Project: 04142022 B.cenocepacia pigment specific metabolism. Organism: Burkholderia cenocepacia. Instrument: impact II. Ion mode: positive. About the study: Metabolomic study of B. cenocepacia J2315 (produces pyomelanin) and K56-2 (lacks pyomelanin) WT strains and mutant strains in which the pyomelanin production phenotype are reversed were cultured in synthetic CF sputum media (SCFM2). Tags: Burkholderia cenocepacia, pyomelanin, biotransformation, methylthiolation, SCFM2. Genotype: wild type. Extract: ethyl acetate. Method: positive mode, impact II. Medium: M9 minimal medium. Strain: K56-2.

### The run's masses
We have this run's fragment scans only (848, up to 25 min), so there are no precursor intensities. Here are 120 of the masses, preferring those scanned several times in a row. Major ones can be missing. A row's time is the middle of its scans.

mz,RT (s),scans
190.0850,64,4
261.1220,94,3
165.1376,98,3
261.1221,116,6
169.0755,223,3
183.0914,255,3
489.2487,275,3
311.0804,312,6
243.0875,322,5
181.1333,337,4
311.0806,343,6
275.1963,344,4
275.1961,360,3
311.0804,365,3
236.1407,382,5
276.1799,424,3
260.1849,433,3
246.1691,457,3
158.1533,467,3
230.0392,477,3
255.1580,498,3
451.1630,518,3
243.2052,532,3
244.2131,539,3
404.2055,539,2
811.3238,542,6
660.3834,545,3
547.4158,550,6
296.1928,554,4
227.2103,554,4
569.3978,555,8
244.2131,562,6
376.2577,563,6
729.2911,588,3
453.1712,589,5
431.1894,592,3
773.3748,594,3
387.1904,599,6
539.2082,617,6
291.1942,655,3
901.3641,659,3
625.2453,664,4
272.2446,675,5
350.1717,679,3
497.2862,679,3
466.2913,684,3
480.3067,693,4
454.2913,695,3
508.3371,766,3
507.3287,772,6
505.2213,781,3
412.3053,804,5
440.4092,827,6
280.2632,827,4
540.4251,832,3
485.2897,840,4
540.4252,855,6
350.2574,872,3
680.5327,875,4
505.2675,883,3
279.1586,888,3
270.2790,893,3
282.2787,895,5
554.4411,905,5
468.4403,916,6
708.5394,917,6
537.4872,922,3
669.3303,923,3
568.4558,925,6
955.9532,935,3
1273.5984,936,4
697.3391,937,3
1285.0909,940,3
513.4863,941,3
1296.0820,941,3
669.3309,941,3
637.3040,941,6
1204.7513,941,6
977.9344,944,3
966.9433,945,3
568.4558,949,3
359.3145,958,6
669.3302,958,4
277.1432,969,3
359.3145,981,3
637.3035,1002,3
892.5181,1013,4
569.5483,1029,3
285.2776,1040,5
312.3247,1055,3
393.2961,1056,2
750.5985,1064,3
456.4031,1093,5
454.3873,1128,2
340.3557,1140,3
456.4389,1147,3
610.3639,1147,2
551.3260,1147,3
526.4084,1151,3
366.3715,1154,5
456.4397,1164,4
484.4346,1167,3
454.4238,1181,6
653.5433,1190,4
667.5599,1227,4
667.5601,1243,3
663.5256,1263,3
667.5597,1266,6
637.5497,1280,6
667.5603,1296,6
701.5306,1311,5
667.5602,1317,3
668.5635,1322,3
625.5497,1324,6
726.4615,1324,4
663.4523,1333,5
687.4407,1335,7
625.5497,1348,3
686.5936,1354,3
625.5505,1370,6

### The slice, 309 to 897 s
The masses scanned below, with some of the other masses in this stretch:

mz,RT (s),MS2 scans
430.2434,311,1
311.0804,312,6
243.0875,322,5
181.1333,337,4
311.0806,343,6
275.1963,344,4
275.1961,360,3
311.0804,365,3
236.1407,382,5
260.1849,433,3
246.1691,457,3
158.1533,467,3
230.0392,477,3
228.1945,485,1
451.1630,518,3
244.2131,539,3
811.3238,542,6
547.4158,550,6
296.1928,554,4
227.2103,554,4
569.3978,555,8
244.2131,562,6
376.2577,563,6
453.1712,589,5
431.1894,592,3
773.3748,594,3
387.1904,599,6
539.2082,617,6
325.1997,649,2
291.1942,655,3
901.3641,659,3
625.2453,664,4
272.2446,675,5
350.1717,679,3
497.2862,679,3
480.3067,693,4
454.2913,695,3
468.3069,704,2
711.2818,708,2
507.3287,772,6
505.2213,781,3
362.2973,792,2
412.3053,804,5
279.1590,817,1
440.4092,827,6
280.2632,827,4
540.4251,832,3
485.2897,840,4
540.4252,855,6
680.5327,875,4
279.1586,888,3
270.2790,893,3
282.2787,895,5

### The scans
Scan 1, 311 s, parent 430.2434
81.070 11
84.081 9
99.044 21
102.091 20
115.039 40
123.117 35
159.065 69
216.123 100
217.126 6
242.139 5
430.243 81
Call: Likely COC(=O)CCC(=O)OCCN1C(C)(C)CC(OC(=O)CCC(=O)OC)CC1(C)C (C21H35NO8, [M+H]+).
Ranked candidates for C21H35NO8 [M+H]+:
  COC(=O)CCC(=O)OCCN1C(C)(C)CC(OC(=O)CCC(=O)OC)CC1(C)C, p=0.78
  something else, p=0.22
Fragment ions:
  430.243: precursor
  242.139: C12H20NO4+
  216.123: C10H18NO4+
  159.065: C7H11O4+
  123.117: C9H15+
  115.039: C5H7O3+
  102.091: C5H12NO+
  99.044: C5H7O2+
  84.081: C5H10N+ tetrahydropyridinium (piperidine type)
  81.070: C6H9+

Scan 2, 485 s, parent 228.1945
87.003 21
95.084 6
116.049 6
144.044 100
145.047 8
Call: Tentative composition C13H26NO2+. Some main peaks are unassigned, so the spectrum may be mixed.

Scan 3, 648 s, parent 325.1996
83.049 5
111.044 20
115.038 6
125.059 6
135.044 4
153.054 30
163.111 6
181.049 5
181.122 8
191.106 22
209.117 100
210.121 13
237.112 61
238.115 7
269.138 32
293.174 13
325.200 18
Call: Ion C18H29O5+, likely [M+H]+ of C18H28O5; structure open.
Fragment ions:
  325.200: precursor
  293.174: C17H25O4+ loss of CH4O
  269.138: C14H21O5+ loss of C4H8
  237.112: C13H17O4+ loss of C5H12O
  209.117: C12H17O3+
  191.106: C12H15O2+
  181.122: C11H17O2+
  181.049: C9H9O4+
  163.111: C11H15O+
  153.054: C8H9O3+
  135.044: C8H7O2+
  125.059: C7H9O2+
  115.038: C5H7O3+
  111.044: C6H7O2+
  83.049: C5H7O+

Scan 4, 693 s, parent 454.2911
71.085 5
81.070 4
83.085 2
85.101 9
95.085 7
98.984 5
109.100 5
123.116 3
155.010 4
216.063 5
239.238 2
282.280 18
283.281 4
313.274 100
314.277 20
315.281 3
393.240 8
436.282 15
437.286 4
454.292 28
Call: [M+H]+ of LPE 16:0, C21H44NO7P (rule-based lipid annotation). The spectrum gives chain length, not branching or attachment site.
Fragment ions:
  454.292: precursor
  436.282: C21H43NO6P+ loss of H2O
  393.240: C19H38O6P+ loss of C2H7NO
  313.274: C19H37O3+
  282.280: C18H36NO+
  216.063: C5H15NO6P+
  109.100: C8H13+
  98.984: H4O4P+
  95.085: C7H11+
  85.101: C6H13+
  81.070: C6H9+
  71.085: C5H11+

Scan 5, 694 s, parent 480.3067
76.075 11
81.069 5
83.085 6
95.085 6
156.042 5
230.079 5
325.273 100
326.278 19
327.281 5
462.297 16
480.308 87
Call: Ion C23H47NO7P+, likely [M+H]+ of C23H46NO7P; structure open.
Ranked candidates for C23H46NO7P [M+H]+:
  CCCCCCCC=CCCCCCCCC(=O)OCC(O)COP(=O)(O)OCCNC (in silico), p=0.15
  CCCCCCC1CC1CCCCCCCC(=O)OCC(O)COP(=O)(O)OCCNC (in silico), p=0.04
  something else, p=0.81
Fragment ions:
  480.308: precursor
  462.297: C23H45NO6P+ loss of H2O
  325.273: C20H37O3+
  156.042: C3H11NO4P+
  95.085: C7H11+
  83.085: C6H11+
  81.069: C6H9+
  76.075: C3H10NO+

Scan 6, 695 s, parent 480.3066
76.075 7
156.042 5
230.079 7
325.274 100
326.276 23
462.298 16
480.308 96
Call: Ion C23H47NO7P+, likely [M+H]+ of C23H46NO7P; structure open.
Ranked candidates for C23H46NO7P [M+H]+:
  CCCCCCCC=CCCCCCCCC(=O)OCC(O)COP(=O)(O)OCCNC (in silico), p=0.15
  CCCCCCC1CC1CCCCCCCC(=O)OCC(O)COP(=O)(O)OCCNC (in silico), p=0.04
  something else, p=0.81
Fragment ions:
  480.308: precursor
  462.298: C23H45NO6P+ loss of H2O
  325.274: C20H37O3+
  230.079: C6H17NO6P+
  156.042: C3H11NO4P+
  76.075: C3H10NO+

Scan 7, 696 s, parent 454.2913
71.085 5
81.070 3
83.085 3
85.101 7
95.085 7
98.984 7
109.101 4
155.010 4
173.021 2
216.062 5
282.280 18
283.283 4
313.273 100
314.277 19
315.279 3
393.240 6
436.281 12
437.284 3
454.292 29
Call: Lipid: LPE 16:0 (C21H44NO7P, [M+H]+).
Fragment ions:
  454.292: precursor
  436.281: C21H43NO6P+ loss of H2O
  393.240: C19H38O6P+ loss of C2H7NO
  313.273: C19H37O3+
  282.280: C18H36NO+
  216.062: C5H15NO6P+
  155.010: C3H8O5P+
  98.984: H4O4P+
  95.085: C7H11+
  85.101: C6H13+
  71.085: C5H11+

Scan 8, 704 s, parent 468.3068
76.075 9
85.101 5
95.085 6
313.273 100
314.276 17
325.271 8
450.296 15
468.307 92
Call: Composition C22H47NO7P+; not identified further.
Fragment ions:
  468.307: precursor
  450.296: C22H45NO6P+ loss of H2O
  325.271: C20H37O3+
  313.273: C19H37O3+
  95.085: C7H11+
  85.101: C6H13+
  76.075: C3H10NO+

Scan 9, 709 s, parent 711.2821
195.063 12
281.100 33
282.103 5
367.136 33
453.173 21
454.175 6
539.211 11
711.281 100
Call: Composition C32H48NaO16+; not identified further.
Fragment ions:
  711.281: precursor
  195.063: C8H12NaO4+

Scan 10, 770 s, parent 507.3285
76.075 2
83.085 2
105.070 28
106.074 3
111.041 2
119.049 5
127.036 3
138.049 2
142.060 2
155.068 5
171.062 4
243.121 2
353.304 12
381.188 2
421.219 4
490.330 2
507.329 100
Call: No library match. Candidate ion formulas, none certain: C27H48NaO7+ 0.21. By mass alone: 142.060 C5H8N3O2+, 105.070 C8H9+, 83.085 C6H11+, 76.075 C3H10NO+.

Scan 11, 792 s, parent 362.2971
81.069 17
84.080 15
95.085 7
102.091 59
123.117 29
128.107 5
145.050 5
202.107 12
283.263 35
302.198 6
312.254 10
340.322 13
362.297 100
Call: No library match. No confident formula. By mass alone: 123.117 C9H15+, 95.085 C7H11+, 84.080 C5H10N+, 81.069 C6H9+. Often a marker: 84.080 (lysine or pipecolate immonium); isomers are possible.

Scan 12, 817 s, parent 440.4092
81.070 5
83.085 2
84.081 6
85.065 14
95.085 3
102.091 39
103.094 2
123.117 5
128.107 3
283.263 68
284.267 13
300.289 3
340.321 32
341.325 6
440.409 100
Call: Ion C27H54NO3+, likely [M+H]+ of C27H53NO3; structure open.
Ranked candidates for C27H53NO3 [M+H]+:
  CCCCCCCCCCCCCCCC(=O)OCCN1C(C)(C)CC(O)CC1(C)C (in silico), p=0.20
  something else, p=0.80
Fragment ions:
  440.409: precursor
  340.321: C21H42NO2+
  300.289: C18H38NO2+
  283.263: C18H35O2+
  128.107: C7H14NO+
  123.117: C9H15+
  102.091: C5H12NO+
  95.085: C7H11+
  85.065: C5H9O+
  84.081: C5H10N+
  81.070: C6H9+

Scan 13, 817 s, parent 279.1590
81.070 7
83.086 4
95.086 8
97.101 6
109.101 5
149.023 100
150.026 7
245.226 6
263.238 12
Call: Ion C16H23O4+, likely [M+H]+ of C16H22O4; structure open.
Fragment ions:
  149.023: C8H5O3+
  109.101: C8H13+
  97.101: C7H13+
  95.086: C7H11+
  83.086: C6H11+
  81.070: C6H9+

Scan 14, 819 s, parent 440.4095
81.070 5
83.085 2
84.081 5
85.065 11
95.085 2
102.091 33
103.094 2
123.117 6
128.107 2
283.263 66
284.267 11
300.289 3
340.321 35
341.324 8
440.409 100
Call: Ion C27H54NO3+, likely [M+H]+ of C27H53NO3; structure open.
Ranked candidates for C27H53NO3 [M+H]+:
  CCCCCCCCCCCCCCCC(=O)OCCN1C(C)(C)CC(O)CC1(C)C (in silico), p=0.20
  something else, p=0.80
Fragment ions:
  440.409: precursor
  340.321: C21H42NO2+
  300.289: C18H38NO2+
  283.263: C18H35O2+
  123.117: C9H15+
  102.091: C5H12NO+
  85.065: C5H9O+
  84.081: C5H10N+
  81.070: C6H9+

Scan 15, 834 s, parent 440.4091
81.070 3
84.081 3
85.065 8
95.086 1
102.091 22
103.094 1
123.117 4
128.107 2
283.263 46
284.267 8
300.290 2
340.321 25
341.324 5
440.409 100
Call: Ion C27H54NO3+, likely [M+H]+ of C27H53NO3; structure open.
Ranked candidates for C27H53NO3 [M+H]+:
  CCCCCCCCCCCCCCCC(=O)OCCN1C(C)(C)CC(O)CC1(C)C (in silico), p=0.20
  something else, p=0.80
Fragment ions:
  440.409: precursor
  340.321: C21H42NO2+
  300.290: C18H38NO2+
  283.263: C18H35O2+
  123.117: C9H15+
  102.091: C5H12NO+
  85.065: C5H9O+
  84.081: C5H10N+
  81.070: C6H9+

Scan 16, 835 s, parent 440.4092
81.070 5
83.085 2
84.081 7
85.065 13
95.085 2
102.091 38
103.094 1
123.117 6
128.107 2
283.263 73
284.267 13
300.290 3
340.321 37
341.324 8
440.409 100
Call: Ion C27H54NO3+, likely [M+H]+ of C27H53NO3; structure open.
Ranked candidates for C27H53NO3 [M+H]+:
  CCCCCCCCCCCCCCCC(=O)OCCN1C(C)(C)CC(O)CC1(C)C (in silico), p=0.20
  something else, p=0.80
Fragment ions:
  440.409: precursor
  340.321: C21H42NO2+
  283.263: C18H35O2+
  123.117: C9H15+
  102.091: C5H12NO+
  85.065: C5H9O+
  84.081: C5H10N+
  81.070: C6H9+

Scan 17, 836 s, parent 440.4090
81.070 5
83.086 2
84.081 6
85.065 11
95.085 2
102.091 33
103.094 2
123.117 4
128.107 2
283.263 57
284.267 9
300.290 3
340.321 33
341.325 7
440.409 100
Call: Ion C27H54NO3+, likely [M+H]+ of C27H53NO3; structure open.
Ranked candidates for C27H53NO3 [M+H]+:
  CCCCCCCCCCCCCCCC(=O)OCCN1C(C)(C)CC(O)CC1(C)C (in silico), p=0.20
  something else, p=0.80
Fragment ions:
  440.409: precursor
  340.321: C21H42NO2+
  300.290: C18H38NO2+
  283.263: C18H35O2+
  123.117: C9H15+
  102.091: C5H12NO+
  95.085: C7H11+
  85.065: C5H9O+
  84.081: C5H10N+
  81.070: C6H9+

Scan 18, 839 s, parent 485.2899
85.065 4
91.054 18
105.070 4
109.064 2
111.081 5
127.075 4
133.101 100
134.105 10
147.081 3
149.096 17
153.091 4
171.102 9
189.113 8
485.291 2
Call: Level 3: C29H40O6 | [M+H]+ | CCCc1ccc(C2OC(C(O)CO)C3OC(c4ccc(CCC)cc4)OC(CCC)C3O2)cc1 or isomer.
Fragment ions:
  485.291: precursor
  153.091: C9H13O2+
  149.096: C10H13O+
  147.081: C10H11O+
  133.101: C10H13+
  111.081: C7H11O+
  105.070: C8H9+
  91.054: C7H7+

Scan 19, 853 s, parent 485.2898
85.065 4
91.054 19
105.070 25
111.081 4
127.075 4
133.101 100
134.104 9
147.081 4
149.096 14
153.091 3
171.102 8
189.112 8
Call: Level 3: C29H40O6 | [M+H]+ | CCCc1ccc(C2OC(C(O)CO)C3OC(c4ccc(CCC)cc4)OC(CCC)C3O2)cc1 or isomer.
Fragment ions:
  153.091: C9H13O2+
  149.096: C10H13O+
  147.081: C10H11O+
  133.101: C10H13+
  105.070: C8H9+
  91.054: C7H7+

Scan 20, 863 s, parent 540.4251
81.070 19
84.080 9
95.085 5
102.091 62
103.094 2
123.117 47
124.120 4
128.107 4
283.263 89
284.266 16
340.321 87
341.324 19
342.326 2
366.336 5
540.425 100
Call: Ion C31H58NO6+, likely [M+H]+ of C31H57NO6; structure open. Likely class: Fatty Acyls.
Ranked candidates for C31H57NO6 [M+H]+:
  CCCCCCCCCCCCCCCC(=O)OCCN1C(C)(C)CC(OC(=O)CCC(=O)O)CC1(C)C (in silico), p=0.23
  something else, p=0.77
Fragment ions:
  540.425: precursor
  366.336: C23H44NO2+
  340.321: C21H42NO2+
  283.263: C18H35O2+
  128.107: C7H14NO+
  123.117: C9H15+
  102.091: C5H12NO+
  95.085: C7H11+
  84.080: C5H10N+
  81.070: C6H9+

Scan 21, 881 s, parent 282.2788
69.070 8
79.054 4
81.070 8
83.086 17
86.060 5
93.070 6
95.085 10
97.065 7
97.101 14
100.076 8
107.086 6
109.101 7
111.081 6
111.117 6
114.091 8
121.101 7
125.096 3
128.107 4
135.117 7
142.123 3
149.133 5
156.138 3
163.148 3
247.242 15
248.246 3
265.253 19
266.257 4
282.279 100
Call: FA 18:1 amide, C18H35NO, [M+H]+ (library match).
Fragment ions:
  282.279: precursor
  265.253: C18H33O+ loss of NH3
  247.242: C18H31+ loss of H2O + NH3
  156.138: C9H18NO+
  149.133: C11H17+
  142.123: C8H16NO+
  135.117: C10H15+
  128.107: C7H14NO+
  125.096: C8H13O+
  121.101: C9H13+
  114.091: C6H12NO+
  111.117: C8H15+
  111.081: C7H11O+
  109.101: C8H13+
  107.086: C8H11+
  100.076: C5H10NO+
  97.101: C7H13+
  97.065: C6H9O+
  95.085: C7H11+
  93.070: C7H9+
  86.060: C4H8NO+
  83.086: C6H11+
  81.070: C6H9+

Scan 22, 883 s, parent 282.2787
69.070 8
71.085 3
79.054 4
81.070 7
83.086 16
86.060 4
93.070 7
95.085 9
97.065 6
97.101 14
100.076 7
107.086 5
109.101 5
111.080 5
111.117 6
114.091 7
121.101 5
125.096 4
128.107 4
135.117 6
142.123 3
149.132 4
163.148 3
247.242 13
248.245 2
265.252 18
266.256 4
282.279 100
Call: [M+H]+ of FA 18:1 amide, C18H35NO; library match, given at the level the spectrum supports.
Fragment ions:
  282.279: precursor
  265.252: C18H33O+ loss of NH3
  247.242: C18H31+ loss of H2O + NH3
  149.132: C11H17+
  142.123: C8H16NO+
  135.117: C10H15+
  128.107: C7H14NO+
  125.096: C8H13O+
  121.101: C9H13+
  114.091: C6H12NO+
  111.117: C8H15+
  109.101: C8H13+
  107.086: C8H11+
  100.076: C5H10NO+
  97.101: C7H13+
  95.085: C7H11+
  93.070: C7H9+
  86.060: C4H8NO+
  83.086: C6H11+
  81.070: C6H9+
  79.054: C6H7+
  71.085: C5H11+
  69.070: C5H9+

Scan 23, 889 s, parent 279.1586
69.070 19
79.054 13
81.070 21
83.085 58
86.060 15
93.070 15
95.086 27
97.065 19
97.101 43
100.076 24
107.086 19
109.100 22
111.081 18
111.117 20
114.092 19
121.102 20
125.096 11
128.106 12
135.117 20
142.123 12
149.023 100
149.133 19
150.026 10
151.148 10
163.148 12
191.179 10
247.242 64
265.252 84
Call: Ion C16H23O4+, likely [M+H]+ of C16H22O4; structure open.
Ranked candidates for C16H22O4 [M+H]+:
  Dibutyl phthalate, CCCCOC(=O)c1ccccc1C(=O)OCCCC, p=0.11
  Diisobutyl phthalate, CC(C)COC(=O)c1ccccc1C(=O)OCC(C)C, p=0.06
  something else, p=0.83
Fragment ions:
  191.179: C14H23+ loss of C2O4
  163.148: C12H19+
  151.148: C11H19+
  149.133: C11H17+
  149.023: C8H5O3+
  135.117: C10H15+
  125.096: C8H13O+
  121.102: C9H13+
  111.117: C8H15+
  111.081: C7H11O+
  109.100: C8H13+
  107.086: C8H11+
  97.101: C7H13+
  97.065: C6H9O+
  95.086: C7H11+
  93.070: C7H9+
  83.085: C6H11+
  81.070: C6H9+
  79.054: C6H7+
  69.070: C5H9+

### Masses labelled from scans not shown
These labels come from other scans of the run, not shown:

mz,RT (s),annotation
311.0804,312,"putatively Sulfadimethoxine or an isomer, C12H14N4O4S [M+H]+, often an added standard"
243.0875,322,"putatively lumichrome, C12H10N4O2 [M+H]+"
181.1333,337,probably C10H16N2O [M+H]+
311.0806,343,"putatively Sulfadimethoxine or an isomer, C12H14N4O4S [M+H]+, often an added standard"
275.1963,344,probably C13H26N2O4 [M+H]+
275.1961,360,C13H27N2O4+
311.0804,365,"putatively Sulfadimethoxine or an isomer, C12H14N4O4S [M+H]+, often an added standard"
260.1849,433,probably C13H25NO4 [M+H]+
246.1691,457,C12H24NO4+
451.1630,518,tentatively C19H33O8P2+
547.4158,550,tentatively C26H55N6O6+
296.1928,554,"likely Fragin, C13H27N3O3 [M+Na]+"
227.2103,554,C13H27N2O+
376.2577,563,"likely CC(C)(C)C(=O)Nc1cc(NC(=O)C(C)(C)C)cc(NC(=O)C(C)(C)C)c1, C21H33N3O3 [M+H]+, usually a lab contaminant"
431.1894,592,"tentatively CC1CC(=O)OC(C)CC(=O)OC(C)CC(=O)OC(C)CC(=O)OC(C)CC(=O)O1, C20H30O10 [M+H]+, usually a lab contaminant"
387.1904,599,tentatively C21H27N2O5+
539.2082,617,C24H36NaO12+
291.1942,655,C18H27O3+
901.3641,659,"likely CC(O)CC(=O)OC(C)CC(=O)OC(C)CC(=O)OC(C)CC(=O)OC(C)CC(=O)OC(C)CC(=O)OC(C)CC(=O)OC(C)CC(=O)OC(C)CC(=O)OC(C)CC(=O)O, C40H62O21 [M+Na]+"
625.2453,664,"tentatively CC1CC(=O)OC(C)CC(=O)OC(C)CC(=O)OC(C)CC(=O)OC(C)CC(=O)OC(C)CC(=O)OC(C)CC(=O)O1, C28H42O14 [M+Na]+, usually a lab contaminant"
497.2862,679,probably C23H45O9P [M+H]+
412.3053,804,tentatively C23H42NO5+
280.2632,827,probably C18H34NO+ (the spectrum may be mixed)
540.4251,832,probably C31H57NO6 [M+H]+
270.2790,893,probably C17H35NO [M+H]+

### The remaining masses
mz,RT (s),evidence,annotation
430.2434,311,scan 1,"likely COC(=O)CCC(=O)OCCN1C(C)(C)CC(OC(=O)CCC(=O)OC)CC1(C)C, C21H35NO8 [M+H]+, usually a lab contaminant"
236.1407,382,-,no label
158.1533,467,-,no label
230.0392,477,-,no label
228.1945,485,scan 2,tentatively C13H26NO2+ (the spectrum may be mixed)
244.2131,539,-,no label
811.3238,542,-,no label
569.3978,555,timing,probably [2M+Na]+ of the molecule that gives 296.1928 (likely Fragin)
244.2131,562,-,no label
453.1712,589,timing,"probably [M+Na]+ of the molecule that gives 431.1894 (C20H30O10), usually a lab contaminant"
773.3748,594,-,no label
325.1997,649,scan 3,probably C18H28O5 [M+H]+
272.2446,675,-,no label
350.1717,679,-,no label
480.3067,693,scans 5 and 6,probably C23H46NO7P [M+H]+
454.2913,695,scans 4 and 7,"LPE 16:0, C21H44NO7P [M+H]+"
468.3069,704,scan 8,C22H47NO7P+
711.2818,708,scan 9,C32H48NaO16+
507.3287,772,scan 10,no label
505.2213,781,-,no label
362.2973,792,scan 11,no label
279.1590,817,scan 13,probably C16H22O4 [M+H]+
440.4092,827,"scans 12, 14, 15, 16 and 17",probably C27H53NO3 [M+H]+
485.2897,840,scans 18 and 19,"tentatively CCCc1ccc(C2OC(C(O)CO)C3OC(c4ccc(CCC)cc4)OC(CCC)C3O2)cc1 or an isomer, C29H40O6 [M+H]+"
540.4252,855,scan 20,probably C31H57NO6 [M+H]+
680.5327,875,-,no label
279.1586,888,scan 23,probably C16H22O4 [M+H]+
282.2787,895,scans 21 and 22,"putatively FA 18:1 amide, C18H35NO [M+H]+, usually a lab contaminant"

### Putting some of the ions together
- At 554 s, 2 masses probably come from one molecule, likely Fragin (C13H27N3O3): 296.1928 [M+Na]+ and 569.3978 [2M+Na]+.
- At 592 s, 2 masses probably come from one molecule, tentatively CC1CC(=O)OC(C)CC(=O)OC(C)CC(=O)OC(C)CC(=O)OC(C)CC(=O)O1 (C20H30O10), usually a lab contaminant: 431.1894 [M+H]+ and 453.1712 [M+Na]+.